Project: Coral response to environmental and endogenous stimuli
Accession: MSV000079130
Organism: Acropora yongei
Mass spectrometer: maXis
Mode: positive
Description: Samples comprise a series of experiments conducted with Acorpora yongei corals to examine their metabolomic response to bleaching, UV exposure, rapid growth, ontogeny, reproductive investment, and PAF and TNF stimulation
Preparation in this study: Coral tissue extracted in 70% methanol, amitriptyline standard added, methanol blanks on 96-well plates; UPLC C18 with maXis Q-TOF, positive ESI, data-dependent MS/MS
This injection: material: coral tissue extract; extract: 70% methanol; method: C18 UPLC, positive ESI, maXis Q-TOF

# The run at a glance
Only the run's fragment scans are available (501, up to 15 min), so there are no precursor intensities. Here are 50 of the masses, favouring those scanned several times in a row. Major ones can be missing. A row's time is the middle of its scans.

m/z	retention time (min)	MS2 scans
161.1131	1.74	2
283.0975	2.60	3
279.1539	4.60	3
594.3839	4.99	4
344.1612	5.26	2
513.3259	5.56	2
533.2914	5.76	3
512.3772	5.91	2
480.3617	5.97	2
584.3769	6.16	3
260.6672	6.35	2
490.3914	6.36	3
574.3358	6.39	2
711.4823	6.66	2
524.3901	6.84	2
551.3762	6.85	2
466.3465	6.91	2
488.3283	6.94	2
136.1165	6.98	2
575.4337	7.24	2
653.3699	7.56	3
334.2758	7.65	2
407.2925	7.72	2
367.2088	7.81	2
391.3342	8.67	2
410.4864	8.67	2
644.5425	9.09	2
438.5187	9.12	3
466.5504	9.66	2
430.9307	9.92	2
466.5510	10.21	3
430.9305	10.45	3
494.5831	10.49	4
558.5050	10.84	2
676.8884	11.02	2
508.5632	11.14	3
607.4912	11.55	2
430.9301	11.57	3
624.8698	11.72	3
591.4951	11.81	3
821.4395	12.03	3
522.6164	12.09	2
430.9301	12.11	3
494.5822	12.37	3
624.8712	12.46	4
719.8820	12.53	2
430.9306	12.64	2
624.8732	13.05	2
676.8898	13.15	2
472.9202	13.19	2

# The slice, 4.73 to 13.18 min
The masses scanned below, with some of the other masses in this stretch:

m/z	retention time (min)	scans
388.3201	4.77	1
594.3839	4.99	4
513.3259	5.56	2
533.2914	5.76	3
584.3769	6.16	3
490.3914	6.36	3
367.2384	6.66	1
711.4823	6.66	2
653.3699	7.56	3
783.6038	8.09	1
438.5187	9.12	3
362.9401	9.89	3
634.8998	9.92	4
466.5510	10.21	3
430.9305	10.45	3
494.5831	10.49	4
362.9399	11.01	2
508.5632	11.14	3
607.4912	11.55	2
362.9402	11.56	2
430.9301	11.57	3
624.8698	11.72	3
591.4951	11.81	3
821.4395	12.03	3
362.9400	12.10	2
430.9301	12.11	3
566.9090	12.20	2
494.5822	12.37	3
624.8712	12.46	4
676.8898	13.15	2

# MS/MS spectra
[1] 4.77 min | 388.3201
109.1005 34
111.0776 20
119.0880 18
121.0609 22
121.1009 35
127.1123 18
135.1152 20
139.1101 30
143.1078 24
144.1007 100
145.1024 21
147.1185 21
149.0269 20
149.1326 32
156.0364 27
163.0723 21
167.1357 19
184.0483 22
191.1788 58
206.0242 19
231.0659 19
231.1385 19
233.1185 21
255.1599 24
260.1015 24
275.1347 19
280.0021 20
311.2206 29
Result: Assigned ions: 191.1788 C14H23+, 149.1326 C11H17+, 144.1007 C7H14NO2+, 139.1101 C9H15O+, 121.1009 C9H13+, 109.1005 C8H13+. Ion formula probably C25H42NO2+.

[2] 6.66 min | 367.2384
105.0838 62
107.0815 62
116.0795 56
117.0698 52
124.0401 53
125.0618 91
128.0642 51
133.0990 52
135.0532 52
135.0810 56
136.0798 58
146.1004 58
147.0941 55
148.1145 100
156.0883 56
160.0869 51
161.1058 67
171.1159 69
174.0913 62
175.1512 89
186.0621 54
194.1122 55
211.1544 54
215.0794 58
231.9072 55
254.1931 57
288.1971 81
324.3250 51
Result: Ion formula probably C23H31N2O2+. This scan alone may not settle the call. Much of the strong signal is not assigned to this ion.

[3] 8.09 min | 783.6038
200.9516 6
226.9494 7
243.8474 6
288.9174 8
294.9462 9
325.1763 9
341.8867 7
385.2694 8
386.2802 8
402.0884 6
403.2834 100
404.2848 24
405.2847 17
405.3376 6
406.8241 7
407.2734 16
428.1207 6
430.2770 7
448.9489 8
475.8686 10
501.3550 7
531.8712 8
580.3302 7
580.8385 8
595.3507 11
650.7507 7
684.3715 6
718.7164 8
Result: Ion formula probably C44H84N2O7P+. Another ion of the same compound would help confirm this.

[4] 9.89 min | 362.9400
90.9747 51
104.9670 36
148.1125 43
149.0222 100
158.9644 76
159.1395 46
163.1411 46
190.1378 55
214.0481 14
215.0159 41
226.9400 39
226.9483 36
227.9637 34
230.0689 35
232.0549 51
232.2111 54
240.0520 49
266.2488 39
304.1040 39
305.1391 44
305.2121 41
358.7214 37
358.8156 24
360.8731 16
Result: Likely inorganic or metal-containing ion. This scan alone may not settle the call.

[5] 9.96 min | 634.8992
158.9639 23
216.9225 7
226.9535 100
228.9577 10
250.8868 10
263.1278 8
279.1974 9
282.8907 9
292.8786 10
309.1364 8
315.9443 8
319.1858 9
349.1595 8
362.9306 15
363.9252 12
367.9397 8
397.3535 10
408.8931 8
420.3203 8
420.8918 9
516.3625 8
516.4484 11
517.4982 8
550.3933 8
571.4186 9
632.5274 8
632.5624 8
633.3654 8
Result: Likely inorganic or metal-containing ion. This scan alone may not settle the call.

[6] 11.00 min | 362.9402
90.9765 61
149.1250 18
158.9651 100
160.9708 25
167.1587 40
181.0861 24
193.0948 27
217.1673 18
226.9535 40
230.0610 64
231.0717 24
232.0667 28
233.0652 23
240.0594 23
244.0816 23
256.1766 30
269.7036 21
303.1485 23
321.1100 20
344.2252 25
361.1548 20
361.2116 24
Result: Likely inorganic or metal-containing ion. This scan alone may not settle the call.

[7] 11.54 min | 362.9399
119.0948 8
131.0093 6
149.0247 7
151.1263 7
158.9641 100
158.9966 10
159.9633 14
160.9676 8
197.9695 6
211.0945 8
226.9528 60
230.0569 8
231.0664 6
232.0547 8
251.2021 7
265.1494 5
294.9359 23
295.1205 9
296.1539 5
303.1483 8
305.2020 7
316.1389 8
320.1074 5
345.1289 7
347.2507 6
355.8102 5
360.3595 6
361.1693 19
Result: Likely inorganic or metal-containing ion. This scan alone may not settle the call.

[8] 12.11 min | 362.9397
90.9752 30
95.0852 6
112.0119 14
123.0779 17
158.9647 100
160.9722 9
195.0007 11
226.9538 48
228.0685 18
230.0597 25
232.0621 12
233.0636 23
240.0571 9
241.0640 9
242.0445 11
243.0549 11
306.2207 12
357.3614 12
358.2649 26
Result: Likely inorganic or metal-containing ion. This scan alone may not settle the call.

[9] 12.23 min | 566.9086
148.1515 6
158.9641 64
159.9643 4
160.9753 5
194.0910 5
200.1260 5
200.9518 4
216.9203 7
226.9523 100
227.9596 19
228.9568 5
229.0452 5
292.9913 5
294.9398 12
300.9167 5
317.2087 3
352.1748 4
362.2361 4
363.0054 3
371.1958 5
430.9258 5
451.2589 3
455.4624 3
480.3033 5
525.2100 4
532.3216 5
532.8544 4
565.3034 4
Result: Likely inorganic or metal-containing ion. This scan alone may not settle the call.

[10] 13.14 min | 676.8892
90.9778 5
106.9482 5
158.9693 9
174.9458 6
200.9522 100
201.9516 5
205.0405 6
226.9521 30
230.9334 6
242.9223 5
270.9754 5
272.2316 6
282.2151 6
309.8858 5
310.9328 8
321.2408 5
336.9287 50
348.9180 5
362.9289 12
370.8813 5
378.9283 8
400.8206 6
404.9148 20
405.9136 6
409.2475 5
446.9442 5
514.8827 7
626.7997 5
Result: Likely inorganic or metal-containing ion. This scan alone may not settle the call.

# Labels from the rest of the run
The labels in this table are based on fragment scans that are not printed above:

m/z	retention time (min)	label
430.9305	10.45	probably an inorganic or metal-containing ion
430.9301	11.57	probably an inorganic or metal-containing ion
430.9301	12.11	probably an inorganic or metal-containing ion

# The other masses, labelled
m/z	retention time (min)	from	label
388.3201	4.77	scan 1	tentatively C25H42NO2+
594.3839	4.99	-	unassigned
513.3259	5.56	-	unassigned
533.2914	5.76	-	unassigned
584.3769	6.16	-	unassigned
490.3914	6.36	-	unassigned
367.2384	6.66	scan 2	tentatively C23H31N2O2+ (the spectrum may be mixed)
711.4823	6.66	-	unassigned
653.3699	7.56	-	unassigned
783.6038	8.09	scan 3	tentatively C44H84N2O7P+
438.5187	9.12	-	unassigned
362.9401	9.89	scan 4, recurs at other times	probably an inorganic or metal-containing ion (perhaps background, or a peak's tail)
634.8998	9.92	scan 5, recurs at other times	probably an inorganic or metal-containing ion (perhaps background, or a peak's tail)
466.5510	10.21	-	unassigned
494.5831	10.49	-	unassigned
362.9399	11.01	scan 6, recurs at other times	probably an inorganic or metal-containing ion (perhaps background, or a peak's tail)
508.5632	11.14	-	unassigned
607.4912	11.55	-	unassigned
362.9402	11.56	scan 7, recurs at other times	probably an inorganic or metal-containing ion (perhaps background, or a peak's tail)
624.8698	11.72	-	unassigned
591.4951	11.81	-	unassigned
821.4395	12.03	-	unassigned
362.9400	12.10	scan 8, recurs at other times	probably an inorganic or metal-containing ion (perhaps background, or a peak's tail)
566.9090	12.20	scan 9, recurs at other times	probably an inorganic or metal-containing ion (perhaps background, or a peak's tail)
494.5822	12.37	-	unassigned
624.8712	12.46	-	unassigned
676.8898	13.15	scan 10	probably an inorganic or metal-containing ion